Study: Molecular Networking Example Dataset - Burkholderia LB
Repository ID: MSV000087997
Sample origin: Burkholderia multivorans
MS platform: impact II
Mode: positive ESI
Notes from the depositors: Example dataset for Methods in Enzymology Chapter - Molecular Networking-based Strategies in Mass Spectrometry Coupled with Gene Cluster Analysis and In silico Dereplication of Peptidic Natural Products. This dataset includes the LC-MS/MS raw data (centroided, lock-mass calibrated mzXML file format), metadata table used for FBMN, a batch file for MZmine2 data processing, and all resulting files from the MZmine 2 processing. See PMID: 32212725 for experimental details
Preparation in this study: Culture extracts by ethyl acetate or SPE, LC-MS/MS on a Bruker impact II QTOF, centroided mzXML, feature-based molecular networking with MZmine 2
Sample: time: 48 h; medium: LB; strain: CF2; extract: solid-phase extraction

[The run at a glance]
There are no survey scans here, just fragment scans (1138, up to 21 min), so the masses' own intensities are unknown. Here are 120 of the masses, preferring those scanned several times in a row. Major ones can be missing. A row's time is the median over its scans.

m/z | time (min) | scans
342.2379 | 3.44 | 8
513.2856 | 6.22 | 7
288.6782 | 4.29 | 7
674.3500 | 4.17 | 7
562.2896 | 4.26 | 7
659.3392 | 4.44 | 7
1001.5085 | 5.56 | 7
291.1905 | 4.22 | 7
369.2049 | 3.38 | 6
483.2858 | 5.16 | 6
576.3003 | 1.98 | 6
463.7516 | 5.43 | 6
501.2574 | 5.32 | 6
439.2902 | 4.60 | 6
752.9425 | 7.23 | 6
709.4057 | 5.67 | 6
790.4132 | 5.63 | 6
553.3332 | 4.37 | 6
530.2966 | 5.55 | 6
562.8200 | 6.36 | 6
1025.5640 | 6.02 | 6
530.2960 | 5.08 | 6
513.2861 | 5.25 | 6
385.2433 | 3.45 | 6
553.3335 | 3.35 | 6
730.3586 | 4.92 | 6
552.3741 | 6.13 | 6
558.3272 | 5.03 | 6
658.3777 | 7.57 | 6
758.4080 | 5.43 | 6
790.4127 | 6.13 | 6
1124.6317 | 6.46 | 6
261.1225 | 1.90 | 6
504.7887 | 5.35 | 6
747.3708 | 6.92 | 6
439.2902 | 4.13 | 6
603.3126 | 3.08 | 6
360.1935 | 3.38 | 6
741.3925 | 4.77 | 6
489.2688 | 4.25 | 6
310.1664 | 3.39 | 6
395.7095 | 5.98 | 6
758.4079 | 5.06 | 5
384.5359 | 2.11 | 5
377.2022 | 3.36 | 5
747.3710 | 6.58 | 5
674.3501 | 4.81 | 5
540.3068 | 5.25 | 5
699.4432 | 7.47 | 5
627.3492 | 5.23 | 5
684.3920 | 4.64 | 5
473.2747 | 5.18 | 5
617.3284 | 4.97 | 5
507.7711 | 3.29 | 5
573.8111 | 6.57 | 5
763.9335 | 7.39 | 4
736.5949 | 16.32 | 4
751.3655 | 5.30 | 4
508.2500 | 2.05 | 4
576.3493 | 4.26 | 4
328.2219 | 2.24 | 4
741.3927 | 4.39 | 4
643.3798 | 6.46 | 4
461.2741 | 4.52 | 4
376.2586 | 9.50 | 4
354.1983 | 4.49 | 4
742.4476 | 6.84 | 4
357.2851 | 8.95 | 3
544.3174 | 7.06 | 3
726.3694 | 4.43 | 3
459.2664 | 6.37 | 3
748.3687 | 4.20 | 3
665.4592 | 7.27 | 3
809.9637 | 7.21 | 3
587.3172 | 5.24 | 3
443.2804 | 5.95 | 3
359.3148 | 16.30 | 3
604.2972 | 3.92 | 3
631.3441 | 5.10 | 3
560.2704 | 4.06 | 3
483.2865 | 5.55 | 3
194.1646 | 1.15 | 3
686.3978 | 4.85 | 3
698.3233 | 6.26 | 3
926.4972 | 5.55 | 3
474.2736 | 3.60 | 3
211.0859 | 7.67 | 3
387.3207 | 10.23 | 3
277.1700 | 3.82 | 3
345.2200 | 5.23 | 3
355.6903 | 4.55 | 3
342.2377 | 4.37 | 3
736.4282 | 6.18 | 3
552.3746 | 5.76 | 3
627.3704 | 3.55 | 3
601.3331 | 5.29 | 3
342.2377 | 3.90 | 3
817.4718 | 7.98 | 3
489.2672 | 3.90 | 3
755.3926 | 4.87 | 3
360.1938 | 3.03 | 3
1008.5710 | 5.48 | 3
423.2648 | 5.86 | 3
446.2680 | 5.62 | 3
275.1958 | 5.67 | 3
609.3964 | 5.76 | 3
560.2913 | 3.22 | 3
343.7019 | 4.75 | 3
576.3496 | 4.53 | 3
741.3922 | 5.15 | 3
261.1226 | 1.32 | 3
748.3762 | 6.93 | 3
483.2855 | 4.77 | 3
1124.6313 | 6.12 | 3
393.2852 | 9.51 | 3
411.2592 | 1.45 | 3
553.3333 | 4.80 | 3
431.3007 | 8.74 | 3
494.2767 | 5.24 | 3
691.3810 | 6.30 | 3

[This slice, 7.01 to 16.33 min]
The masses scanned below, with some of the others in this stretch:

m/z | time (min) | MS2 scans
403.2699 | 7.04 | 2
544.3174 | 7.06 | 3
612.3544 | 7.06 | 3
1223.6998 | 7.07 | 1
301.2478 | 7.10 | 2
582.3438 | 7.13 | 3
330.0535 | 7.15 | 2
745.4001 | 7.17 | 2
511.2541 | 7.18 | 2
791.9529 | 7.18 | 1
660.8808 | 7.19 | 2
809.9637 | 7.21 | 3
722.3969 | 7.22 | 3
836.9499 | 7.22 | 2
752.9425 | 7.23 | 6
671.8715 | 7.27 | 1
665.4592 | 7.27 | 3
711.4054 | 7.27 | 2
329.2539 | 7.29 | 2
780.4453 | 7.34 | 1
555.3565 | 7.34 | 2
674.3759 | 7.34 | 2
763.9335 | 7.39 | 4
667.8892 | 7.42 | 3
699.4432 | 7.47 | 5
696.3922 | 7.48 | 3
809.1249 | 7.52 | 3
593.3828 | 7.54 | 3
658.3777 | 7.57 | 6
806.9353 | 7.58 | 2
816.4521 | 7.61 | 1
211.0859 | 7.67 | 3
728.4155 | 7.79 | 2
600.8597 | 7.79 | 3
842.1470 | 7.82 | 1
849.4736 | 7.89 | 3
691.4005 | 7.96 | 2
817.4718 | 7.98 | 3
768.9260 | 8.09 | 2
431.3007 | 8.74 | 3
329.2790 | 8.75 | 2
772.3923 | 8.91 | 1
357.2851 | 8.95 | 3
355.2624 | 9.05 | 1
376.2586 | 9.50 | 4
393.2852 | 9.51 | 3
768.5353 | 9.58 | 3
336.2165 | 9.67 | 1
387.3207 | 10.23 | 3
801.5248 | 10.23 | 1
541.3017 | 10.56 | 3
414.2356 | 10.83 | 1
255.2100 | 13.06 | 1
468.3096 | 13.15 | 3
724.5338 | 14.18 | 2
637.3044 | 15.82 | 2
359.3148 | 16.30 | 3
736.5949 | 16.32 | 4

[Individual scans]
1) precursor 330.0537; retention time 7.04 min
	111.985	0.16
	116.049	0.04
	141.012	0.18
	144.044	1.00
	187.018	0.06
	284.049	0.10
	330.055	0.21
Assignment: Ion C15H12N3O4S+, likely [M+H]+ of C15H11N3O4S; structure open.
Candidates for C15H11N3O4S [M+H]+, with the chance of each:
  0.30 Indolokine A3, O=C(O)CNC(=O)c1csc(C(=O)c2c[nH]c3ccccc23)n1
  0.70 other
Peaks:
  330.055 C15H12N3O4S+ precursor
  284.049 C14H10N3O2S+ loss of CH2O2
  144.044 C9H6NO+
  141.012 C5H5N2OS+
  116.049 C8H6N+
  111.985 C4H2NOS+

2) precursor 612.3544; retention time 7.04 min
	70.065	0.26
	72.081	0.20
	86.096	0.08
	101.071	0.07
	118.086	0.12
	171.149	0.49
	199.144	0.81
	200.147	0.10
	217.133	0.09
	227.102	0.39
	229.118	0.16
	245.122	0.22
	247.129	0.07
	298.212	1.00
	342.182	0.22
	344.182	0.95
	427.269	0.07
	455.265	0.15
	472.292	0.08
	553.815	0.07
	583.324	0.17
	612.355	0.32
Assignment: Fragments with one fitting formula: 118.086 C5H12NO2+, 101.071 C4H9N2O+, 86.096 C5H12N+, 72.081 C4H10N+, 70.065 C4H8N+. No confident formula. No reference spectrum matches.

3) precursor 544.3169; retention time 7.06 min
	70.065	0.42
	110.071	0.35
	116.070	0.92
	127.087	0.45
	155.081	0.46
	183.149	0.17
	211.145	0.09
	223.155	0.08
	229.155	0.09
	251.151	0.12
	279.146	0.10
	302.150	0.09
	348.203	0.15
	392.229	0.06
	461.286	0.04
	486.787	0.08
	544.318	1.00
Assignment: Fragments with one fitting formula: 116.070 C5H10NO2+, 70.065 C4H8N+. No confident formula. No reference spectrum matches.

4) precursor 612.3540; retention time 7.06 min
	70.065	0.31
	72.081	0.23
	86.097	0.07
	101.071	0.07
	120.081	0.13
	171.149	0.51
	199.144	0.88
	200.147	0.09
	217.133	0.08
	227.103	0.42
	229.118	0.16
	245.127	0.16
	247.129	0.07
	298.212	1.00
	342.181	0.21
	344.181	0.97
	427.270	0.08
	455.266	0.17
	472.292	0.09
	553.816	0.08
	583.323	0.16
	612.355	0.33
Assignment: Fragments with one fitting formula: 120.081 C8H10N+, 101.071 C4H9N2O+, 86.097 C5H12N+, 72.081 C4H10N+, 70.065 C4H8N+. No confident formula. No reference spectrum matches.

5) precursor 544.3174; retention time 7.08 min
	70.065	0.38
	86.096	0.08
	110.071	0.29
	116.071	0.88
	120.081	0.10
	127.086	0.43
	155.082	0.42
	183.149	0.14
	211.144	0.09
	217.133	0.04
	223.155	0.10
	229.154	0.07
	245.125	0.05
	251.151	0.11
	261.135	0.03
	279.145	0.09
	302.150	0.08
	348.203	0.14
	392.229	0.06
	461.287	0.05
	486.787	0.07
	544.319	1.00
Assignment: Fragments with one fitting formula: 120.081 C8H10N+, 116.071 C5H10NO2+, 86.096 C5H12N+, 70.065 C4H8N+. No confident formula. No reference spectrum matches.

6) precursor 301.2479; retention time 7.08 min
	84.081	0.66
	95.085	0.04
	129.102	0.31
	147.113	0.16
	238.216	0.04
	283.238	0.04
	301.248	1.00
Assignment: [M+H]+ of C16H32N2O3; best candidate, uncertain: Lys-C10:0, CCCCCCCCCC(=O)NC(CCCCN)C(=O)O. Likely class: Carboxylic acids and derivatives.
Candidates for C16H32N2O3 [M+H]+, with the chance of each:
  0.64 Lys-C10:0, CCCCCCCCCC(=O)NC(CCCCN)C(=O)O
  0.36 other
Peaks:
  301.248 C16H33N2O3+ precursor
  283.238 C16H31N2O2+ loss of H2O
  238.216 C15H28NO+ loss of CH5NO2
  147.113 C6H15N2O2+
  129.102 C6H13N2O+
  95.085 C7H11+
  84.081 C5H10N+

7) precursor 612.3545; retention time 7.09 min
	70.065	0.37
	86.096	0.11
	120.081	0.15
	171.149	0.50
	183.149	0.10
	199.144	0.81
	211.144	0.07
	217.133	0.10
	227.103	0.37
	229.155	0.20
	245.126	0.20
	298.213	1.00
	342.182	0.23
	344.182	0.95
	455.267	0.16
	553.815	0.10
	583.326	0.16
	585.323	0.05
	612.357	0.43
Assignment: Fragments with one fitting formula: 86.096 C5H12N+, 70.065 C4H8N+. No confident formula. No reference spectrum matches.

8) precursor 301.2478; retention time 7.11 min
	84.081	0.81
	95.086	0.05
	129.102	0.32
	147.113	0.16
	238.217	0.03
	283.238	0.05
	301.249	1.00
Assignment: [M+H]+ of C16H32N2O3; best candidate, uncertain: Lys-C10:0, CCCCCCCCCC(=O)NC(CCCCN)C(=O)O. Likely class: Carboxylic acids and derivatives.
Candidates for C16H32N2O3 [M+H]+, with the chance of each:
  0.64 Lys-C10:0, CCCCCCCCCC(=O)NC(CCCCN)C(=O)O
  0.36 other
Peaks:
  301.249 C16H33N2O3+ precursor
  283.238 C16H31N2O2+ loss of H2O
  147.113 C6H15N2O2+
  129.102 C6H13N2O+
  95.086 C7H11+
  84.081 C5H10N+

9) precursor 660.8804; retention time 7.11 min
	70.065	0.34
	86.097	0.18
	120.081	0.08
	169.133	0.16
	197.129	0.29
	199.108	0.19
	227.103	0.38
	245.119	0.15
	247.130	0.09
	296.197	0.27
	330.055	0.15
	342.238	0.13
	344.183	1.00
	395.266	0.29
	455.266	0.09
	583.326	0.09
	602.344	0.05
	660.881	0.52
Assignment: Fragments with one fitting formula: 120.081 C8H10N+, 86.097 C5H12N+, 70.065 C4H8N+. No confident formula. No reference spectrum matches.

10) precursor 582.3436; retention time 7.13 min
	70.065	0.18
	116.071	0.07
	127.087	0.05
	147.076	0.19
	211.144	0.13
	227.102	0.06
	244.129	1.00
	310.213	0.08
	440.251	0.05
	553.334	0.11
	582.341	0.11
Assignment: Fragments with one fitting formula: 116.071 C5H10NO2+, 70.065 C4H8N+. No confident formula. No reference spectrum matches.

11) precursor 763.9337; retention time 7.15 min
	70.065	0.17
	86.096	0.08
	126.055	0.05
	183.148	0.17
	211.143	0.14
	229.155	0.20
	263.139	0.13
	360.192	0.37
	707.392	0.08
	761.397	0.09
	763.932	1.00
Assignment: Fragments with one fitting formula: 86.096 C5H12N+, 70.065 C4H8N+. No confident formula. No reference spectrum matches.

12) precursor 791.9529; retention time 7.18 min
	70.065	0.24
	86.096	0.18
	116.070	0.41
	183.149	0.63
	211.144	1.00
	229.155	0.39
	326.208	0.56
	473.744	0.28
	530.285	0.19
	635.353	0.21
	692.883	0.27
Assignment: Fragments with one fitting formula: 116.070 C5H10NO2+, 86.096 C5H12N+, 70.065 C4H8N+. No confident formula. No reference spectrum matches.

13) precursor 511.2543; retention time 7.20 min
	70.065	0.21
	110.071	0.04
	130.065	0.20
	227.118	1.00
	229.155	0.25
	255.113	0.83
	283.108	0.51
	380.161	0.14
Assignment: Ion C27H35N4O6+, likely [M+H]+ of C27H34N4O6; structure open.
Peaks:
  283.108 C16H15N2O3+
  255.113 C15H15N2O2+
  229.155 C11H21N2O3+
  227.118 C14H15N2O+
  130.065 C9H8N+
  70.065 C4H8N+

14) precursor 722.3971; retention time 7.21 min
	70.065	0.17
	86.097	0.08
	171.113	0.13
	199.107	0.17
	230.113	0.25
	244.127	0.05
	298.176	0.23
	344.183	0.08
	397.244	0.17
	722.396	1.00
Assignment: Fragments with one fitting formula: 86.097 C5H12N+, 70.065 C4H8N+. No confident formula. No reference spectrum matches.

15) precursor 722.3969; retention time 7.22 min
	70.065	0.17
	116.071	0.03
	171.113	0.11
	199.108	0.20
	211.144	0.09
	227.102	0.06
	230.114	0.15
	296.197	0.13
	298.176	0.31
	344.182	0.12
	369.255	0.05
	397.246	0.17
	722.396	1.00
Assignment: Fragments with one fitting formula: 116.071 C5H10NO2+, 70.065 C4H8N+. No confident formula. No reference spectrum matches.

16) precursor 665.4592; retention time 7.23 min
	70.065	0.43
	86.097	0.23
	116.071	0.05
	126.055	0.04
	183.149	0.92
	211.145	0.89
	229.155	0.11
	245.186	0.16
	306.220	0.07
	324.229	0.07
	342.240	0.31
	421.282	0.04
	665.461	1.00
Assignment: Ion C34H61N6O7+, likely [M+H]+ of C34H60N6O7; structure open. Likely class: Carboxylic acids and derivatives.
Peaks:
  665.461 C34H61N6O7+ precursor
  421.282 C22H37N4O4+
  306.220 C22H28N+
  245.186 C12H25N2O3+
  229.155 C11H21N2O3+
  211.145 C11H19N2O2+
  126.055 C6H8NO2+
  116.071 C5H10NO2+
  86.097 C5H12N+
  70.065 C4H8N+

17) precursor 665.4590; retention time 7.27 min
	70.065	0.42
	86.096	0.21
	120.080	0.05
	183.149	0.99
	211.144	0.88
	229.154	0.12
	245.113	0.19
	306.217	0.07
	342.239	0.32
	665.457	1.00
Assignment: Best ion formula, uncertain: C34H61N6O7+. Likely class: Carboxylic acids and derivatives.
Peaks:
  665.457 C34H61N6O7+ precursor
  306.217 C17H28N3O2+
  229.154 C11H21N2O3+
  211.144 C11H19N2O2+
  120.080 C8H10N+
  86.096 C5H12N+
  70.065 C4H8N+

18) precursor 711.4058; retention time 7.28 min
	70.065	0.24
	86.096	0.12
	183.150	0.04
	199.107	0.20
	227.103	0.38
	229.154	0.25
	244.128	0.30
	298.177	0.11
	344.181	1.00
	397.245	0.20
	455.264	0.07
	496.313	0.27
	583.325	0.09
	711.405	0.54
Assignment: Fragments with one fitting formula: 86.096 C5H12N+, 70.065 C4H8N+. No confident formula. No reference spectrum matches.

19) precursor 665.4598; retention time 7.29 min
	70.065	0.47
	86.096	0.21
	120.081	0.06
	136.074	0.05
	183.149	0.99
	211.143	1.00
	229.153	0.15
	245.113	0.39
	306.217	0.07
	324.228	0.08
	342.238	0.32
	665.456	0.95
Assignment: Best ion formula, uncertain: C34H61N6O7+. Likely class: Carboxylic acids and derivatives.
Peaks:
  665.456 C34H61N6O7+ precursor
  342.238 C17H32N3O4+
  306.217 C17H28N3O2+
  229.153 C11H21N2O3+
  211.143 C11H19N2O2+
  136.074 C8H10NO+
  120.081 C8H10N+
  86.096 C5H12N+
  70.065 C4H8N+

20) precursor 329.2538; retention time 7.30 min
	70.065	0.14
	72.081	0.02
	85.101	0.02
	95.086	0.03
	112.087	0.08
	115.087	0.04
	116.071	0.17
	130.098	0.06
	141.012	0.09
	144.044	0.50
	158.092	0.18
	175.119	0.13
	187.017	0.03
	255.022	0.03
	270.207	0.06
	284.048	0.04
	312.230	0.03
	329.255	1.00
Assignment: Ion C16H33N4O3+, likely [M+H]+ of C16H32N4O3; structure open. Likely class: Carboxylic acids and derivatives.
Candidates for C16H32N4O3 [M+H]+, with the chance of each:
  0.13 C10:0 N-Acyl Arginine, CCCCCCCCCC(=O)NC(CCCNC(=N)N)C(=O)O (in silico)
  0.87 other
Peaks:
  329.255 C16H33N4O3+ precursor
  312.230 C16H30N3O3+ loss of NH3
  270.207 C15H28NO3+ loss of CH5N3
  175.119 C6H15N4O2+
  158.092 C6H12N3O2+
  144.044 C9H6NO+
  130.098 C5H12N3O+
  116.071 C5H10NO2+
  115.087 C5H11N2O+
  112.087 C5H10N3+
  95.086 C7H11+
  85.101 C6H13+
  72.081 C4H10N+
  70.065 C4H8N+

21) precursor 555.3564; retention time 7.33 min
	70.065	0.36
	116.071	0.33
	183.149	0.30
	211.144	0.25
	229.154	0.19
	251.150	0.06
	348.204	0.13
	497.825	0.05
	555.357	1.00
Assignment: Fragments with one fitting formula: 116.071 C5H10NO2+, 70.065 C4H8N+. No confident formula. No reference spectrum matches.

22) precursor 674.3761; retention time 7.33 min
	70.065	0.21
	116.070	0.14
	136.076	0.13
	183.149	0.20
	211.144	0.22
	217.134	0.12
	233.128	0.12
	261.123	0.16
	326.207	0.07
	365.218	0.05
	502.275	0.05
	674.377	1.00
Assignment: Fragments with one fitting formula: 116.070 C5H10NO2+, 70.065 C4H8N+. No confident formula. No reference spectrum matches.

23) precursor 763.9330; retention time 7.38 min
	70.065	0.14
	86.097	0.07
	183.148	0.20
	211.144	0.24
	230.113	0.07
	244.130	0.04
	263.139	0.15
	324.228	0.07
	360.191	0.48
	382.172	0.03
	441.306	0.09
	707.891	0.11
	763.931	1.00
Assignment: Fragments with one fitting formula: 86.097 C5H12N+, 70.065 C4H8N+. No confident formula. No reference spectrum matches.

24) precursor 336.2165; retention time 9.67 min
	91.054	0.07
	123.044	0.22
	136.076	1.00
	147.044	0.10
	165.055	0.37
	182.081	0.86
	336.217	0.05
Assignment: Level 2: C10:0 N-Acyl Tyrosine | C19H29NO4 | [M+H]+ | c1(O)ccc(CC(NC(=O)CCCCCCCCC)C(=O)O)cc1. Belongs to Organic acids and derivatives / Carboxylic acids and derivatives.
Peaks:
  336.217 C19H30NO4+ precursor
  182.081 C9H12NO3+ from *NC(Cc1ccc(O)cc1)C(=O)O
  165.055 C9H9O3+ from *C(Cc1ccc(O)cc1)C(=O)O
  147.044 C9H7O2+
  136.076 C8H10NO+ tyrosine immonium
  123.044 C7H7O2+
  91.054 C7H7+ benzyl/tropylium

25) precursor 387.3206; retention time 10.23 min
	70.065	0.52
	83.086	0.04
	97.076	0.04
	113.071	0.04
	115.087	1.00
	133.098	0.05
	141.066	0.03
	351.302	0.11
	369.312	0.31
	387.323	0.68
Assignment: Tentative: 3-hydroxyhexadecanoyl ornithine (C21H42N2O4, [M+H]+), CCCCCCCCCCCCCC(O)CC(=O)NC(CCCN)C(=O)O, or a close isomer. The spectrum does not place double bonds or branches.
Peaks:
  387.323 C21H43N2O4+ precursor
  369.312 C21H41N2O3+ loss of H2O
  351.302 C21H39N2O2+ loss of 2 H2O
  133.098 C5H13N2O2+
  115.087 C5H11N2O+
  113.071 C5H9N2O+
  83.086 C6H11+
  70.065 C4H8N+

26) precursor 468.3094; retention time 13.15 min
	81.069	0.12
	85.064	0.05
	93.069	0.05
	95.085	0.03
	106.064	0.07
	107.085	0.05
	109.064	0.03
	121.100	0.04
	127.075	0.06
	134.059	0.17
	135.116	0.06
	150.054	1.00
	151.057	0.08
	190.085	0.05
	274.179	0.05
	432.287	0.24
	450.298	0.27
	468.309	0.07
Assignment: Ion C29H42NO4+, likely [M+H]+ of C29H41NO4; structure open. Likely class: Prenol lipids.
Candidates for C29H41NO4 [M+H]+, with the chance of each:
  0.48 Xanthomonic acid, CC(=CCCC(C)=CCc1cc(C(=O)O)ccc1N)CCC=C(C)CCC=C(C)CCC(=O)O
  0.52 other
Peaks:
  468.309 C29H42NO4+ precursor
  450.298 C29H40NO3+ loss of H2O
  432.287 C29H38NO2+ loss of 2 H2O
  274.179 C17H24NO2+
  190.085 C11H12NO2+
  150.054 C8H8NO2+
  135.116 C10H15+
  134.059 C8H8NO+
  127.075 C7H11O2+
  107.085 C8H11+
  106.064 C7H8N+
  93.069 C7H9+
  85.064 C5H9O+
  81.069 C6H9+

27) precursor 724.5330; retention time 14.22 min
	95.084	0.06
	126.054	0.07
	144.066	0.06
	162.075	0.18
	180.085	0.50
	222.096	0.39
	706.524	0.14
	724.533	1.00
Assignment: Ion C41H74NO9+, likely [M+H]+ of C41H73NO9; structure open. Likely class: Prenol lipids.
Candidates for C41H73NO9 [M+H]+, with the chance of each:
  0.24 Bacteriohopanepentol ether, CC(CC(O)C(O)C(O)C(O)COC1C(N)C(O)C(O)C1(O)CO)C1CCC2(C)C1CCC1(C)C2CCC2C3(C)CCCC(C)(C)C3CCC21C
  0.76 other
Peaks:
  724.533 C41H74NO9+ precursor
  706.524 C41H72NO8+ loss of H2O
  222.096 C8H16NO6+
  180.085 C6H14NO5+
  162.075 C6H12NO4+
  144.066 C6H10NO3+
  126.054 C6H8NO2+
  95.084 C7H11+

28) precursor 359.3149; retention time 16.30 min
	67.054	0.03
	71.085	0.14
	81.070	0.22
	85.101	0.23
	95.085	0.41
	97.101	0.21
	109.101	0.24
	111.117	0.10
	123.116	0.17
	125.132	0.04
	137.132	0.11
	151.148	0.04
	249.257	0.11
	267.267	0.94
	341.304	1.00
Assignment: C21H42O4, [M+H]+: MG 18:0 or an isomer (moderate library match). Branching and the place of the chain on the backbone are not determined. (monoacylglycerol).
Peaks:
  341.304 C21H41O3+ loss of H2O
  267.267 C18H35O+ loss of C3H8O3
  249.257 C18H33+
  151.148 C11H19+
  137.132 C10H17+
  125.132 C9H17+
  123.116 C9H15+
  111.117 C8H15+
  109.101 C8H13+
  97.101 C7H13+
  95.085 C7H11+
  85.101 C6H13+
  81.070 C6H9+
  71.085 C5H11+
  67.054 C5H7+

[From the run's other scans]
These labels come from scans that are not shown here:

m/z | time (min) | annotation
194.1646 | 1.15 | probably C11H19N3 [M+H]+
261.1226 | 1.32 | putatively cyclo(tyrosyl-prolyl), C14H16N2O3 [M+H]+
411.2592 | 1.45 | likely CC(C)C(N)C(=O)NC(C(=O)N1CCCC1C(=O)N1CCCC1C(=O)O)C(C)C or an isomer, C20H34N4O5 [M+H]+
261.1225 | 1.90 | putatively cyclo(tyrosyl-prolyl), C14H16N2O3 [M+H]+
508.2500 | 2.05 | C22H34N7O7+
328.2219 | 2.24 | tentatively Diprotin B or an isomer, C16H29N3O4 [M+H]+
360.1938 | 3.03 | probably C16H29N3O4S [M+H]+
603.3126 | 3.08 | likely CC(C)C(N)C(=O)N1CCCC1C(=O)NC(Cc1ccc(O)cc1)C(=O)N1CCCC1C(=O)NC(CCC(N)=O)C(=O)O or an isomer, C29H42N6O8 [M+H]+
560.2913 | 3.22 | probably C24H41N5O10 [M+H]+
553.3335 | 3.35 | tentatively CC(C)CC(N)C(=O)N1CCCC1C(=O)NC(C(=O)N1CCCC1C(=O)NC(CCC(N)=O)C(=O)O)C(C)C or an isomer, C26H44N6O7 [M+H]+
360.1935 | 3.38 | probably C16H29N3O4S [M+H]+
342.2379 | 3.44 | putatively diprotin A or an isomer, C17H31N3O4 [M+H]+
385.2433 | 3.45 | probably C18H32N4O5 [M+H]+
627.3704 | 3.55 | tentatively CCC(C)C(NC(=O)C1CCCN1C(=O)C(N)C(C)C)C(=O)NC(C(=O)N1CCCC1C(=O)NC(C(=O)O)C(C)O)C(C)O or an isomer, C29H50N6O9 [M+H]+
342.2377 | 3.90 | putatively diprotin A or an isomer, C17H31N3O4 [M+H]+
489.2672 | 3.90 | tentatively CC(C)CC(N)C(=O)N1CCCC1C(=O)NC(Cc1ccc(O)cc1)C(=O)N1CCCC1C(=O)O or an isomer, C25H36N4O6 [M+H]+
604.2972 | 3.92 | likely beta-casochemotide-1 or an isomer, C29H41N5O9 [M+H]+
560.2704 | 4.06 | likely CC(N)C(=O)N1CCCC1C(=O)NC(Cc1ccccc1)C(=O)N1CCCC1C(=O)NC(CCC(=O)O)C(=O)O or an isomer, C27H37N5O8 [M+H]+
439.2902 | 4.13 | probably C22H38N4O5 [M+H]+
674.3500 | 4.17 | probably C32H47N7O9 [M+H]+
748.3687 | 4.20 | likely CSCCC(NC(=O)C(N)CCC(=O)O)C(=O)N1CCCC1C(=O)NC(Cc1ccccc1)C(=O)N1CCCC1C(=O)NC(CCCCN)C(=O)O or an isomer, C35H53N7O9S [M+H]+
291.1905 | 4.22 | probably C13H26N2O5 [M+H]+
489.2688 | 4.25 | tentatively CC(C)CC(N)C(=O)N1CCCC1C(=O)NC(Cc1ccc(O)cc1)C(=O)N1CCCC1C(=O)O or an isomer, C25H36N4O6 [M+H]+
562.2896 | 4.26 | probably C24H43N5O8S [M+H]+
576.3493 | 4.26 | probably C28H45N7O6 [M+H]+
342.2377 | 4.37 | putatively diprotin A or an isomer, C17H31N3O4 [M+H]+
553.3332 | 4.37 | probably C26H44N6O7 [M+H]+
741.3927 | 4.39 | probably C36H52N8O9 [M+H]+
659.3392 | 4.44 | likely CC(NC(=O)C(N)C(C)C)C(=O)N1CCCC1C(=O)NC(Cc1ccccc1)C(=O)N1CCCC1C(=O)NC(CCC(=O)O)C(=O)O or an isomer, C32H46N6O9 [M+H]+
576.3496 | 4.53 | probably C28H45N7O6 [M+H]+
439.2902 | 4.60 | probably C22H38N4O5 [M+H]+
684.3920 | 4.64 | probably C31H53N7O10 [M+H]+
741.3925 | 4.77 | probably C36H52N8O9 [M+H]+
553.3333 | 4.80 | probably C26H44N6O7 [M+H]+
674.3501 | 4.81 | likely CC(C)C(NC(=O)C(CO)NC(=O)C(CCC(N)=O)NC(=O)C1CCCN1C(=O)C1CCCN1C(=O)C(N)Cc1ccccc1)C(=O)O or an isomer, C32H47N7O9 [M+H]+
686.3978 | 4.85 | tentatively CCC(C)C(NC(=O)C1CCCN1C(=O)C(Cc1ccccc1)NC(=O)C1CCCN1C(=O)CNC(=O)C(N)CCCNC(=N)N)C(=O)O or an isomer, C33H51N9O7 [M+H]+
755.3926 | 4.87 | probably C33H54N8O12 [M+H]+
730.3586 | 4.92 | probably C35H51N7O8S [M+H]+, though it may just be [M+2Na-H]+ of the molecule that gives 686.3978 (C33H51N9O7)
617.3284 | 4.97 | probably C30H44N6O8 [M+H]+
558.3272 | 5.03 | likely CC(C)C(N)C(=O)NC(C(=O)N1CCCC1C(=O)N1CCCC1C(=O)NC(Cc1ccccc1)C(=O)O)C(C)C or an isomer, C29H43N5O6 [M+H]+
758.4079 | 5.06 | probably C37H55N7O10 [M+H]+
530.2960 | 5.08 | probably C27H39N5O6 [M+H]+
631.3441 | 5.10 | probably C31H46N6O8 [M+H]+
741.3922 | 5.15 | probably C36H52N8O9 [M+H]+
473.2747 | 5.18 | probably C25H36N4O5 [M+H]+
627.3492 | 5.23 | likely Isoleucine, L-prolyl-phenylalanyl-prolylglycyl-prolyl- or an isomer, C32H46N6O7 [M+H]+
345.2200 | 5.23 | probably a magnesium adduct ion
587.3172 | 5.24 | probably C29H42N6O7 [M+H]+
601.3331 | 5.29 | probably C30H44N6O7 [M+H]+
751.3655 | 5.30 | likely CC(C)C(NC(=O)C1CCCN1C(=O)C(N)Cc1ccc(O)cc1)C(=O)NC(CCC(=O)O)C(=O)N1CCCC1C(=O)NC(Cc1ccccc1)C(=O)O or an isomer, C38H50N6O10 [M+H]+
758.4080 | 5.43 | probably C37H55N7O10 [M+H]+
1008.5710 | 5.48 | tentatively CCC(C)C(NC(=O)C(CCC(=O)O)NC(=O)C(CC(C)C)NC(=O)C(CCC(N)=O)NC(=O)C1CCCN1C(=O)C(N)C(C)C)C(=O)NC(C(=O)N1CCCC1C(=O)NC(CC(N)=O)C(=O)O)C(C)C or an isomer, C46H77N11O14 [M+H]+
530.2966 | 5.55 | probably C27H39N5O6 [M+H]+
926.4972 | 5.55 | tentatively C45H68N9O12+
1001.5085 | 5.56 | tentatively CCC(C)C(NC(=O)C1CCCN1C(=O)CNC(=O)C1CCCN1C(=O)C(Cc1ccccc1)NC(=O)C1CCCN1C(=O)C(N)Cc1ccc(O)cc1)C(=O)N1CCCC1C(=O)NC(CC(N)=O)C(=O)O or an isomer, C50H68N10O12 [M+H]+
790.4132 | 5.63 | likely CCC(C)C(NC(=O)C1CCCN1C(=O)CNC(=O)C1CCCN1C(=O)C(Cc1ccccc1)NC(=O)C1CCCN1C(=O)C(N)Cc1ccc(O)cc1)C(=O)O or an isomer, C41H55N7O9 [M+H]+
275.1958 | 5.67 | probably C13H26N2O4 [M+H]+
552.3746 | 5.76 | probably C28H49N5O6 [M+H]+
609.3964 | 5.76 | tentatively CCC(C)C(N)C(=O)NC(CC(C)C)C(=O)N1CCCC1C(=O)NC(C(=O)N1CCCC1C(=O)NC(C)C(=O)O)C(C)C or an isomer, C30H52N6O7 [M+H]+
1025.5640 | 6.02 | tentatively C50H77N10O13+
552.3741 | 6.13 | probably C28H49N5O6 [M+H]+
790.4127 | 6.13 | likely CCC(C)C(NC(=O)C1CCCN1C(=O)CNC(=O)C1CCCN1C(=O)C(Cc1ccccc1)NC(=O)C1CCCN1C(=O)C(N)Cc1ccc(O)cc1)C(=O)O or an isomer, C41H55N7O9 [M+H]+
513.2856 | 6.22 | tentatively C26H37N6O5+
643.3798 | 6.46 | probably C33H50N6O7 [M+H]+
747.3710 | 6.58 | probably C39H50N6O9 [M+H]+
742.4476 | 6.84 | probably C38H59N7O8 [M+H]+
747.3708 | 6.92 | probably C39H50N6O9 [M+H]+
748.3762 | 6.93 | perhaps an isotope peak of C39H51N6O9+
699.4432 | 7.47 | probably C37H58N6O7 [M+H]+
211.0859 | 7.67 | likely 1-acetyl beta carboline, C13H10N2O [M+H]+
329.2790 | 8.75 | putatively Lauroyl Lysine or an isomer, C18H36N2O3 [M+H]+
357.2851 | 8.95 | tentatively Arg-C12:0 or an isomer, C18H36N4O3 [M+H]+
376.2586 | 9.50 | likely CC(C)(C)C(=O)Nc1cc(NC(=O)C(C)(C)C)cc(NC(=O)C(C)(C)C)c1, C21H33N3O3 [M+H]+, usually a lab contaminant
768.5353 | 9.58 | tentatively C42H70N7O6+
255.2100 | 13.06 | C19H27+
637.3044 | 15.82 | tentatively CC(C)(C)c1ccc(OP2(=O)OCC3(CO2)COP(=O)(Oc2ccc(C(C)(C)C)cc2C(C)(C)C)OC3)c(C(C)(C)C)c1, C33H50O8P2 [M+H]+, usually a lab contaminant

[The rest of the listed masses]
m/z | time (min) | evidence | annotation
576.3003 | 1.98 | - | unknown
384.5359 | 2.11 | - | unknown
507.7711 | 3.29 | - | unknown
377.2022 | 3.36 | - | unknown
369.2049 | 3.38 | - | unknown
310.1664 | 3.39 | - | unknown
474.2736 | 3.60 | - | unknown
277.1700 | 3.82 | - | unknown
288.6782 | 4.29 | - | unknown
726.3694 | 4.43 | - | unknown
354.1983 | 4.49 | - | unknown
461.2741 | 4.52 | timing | probably [M+Na]+ of the molecule that gives 439.2902 (C22H38N4O5)
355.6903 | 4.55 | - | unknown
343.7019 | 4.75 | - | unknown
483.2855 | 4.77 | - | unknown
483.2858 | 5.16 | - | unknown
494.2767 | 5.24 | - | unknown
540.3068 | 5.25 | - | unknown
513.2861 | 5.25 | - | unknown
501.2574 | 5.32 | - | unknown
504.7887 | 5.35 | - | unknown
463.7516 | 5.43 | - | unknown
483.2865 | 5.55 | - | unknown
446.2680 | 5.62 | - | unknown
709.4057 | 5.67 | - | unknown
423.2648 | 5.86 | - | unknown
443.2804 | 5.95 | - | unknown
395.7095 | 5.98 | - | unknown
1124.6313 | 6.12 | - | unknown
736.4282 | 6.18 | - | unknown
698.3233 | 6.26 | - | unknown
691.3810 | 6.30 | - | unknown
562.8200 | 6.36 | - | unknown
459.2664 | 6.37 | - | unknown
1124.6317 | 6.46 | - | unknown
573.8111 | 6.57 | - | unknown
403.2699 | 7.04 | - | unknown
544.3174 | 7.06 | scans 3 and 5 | unknown
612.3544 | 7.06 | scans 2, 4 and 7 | unknown
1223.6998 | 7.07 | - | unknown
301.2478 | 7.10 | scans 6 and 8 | tentatively Lys-C10:0, C16H32N2O3 [M+H]+
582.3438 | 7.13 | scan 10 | unknown
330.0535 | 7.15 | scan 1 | probably C15H11N3O4S [M+H]+
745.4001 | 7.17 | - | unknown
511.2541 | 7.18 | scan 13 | probably C27H34N4O6 [M+H]+
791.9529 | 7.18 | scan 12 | unknown
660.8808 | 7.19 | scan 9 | unknown
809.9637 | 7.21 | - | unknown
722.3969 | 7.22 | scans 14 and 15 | unknown
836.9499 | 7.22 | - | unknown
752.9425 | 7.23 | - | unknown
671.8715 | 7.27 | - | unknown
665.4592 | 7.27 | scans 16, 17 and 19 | probably C34H60N6O7 [M+H]+
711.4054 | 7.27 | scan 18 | unknown
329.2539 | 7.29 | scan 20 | probably C16H32N4O3 [M+H]+
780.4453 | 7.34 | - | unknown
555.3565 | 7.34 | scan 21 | unknown
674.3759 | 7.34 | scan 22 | unknown
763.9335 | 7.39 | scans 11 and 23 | unknown
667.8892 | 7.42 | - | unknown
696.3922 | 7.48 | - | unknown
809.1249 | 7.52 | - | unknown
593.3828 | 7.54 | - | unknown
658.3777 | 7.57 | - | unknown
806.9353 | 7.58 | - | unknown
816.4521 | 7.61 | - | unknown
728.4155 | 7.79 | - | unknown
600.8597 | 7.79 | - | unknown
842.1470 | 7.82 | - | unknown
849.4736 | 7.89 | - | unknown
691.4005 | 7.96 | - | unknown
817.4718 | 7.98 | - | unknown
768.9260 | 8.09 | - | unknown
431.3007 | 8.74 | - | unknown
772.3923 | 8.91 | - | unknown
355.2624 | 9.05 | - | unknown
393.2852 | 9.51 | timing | probably [M+NH4]+ of the molecule that gives 376.2586 (C21H33N3O3), usually a lab contaminant
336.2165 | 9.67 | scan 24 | putatively C10:0 N-Acyl Tyrosine, C19H29NO4 [M+H]+
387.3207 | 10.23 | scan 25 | tentatively 3-hydroxyhexadecanoyl ornithine or an isomer, C21H42N2O4 [M+H]+
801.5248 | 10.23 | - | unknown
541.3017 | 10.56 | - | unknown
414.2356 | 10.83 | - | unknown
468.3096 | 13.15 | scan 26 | probably C29H41NO4 [M+H]+
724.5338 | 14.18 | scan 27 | probably C41H73NO9 [M+H]+
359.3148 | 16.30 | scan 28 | tentatively MG 18:0 or an isomer, C21H42O4 [M+H]+
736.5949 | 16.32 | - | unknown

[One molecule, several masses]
- At 4.60 min, 2 masses probably come from one molecule, C22H38N4O5: 439.2902 [M+H]+ and 461.2741 [M+Na]+.
- At 9.50 min, 2 masses probably come from one molecule, likely CC(C)(C)C(=O)Nc1cc(NC(=O)C(C)(C)C)cc(NC(=O)C(C)(C)C)c1 (C21H33N3O3), usually a lab contaminant: 376.2586 [M+H]+ and 393.2852 [M+NH4]+.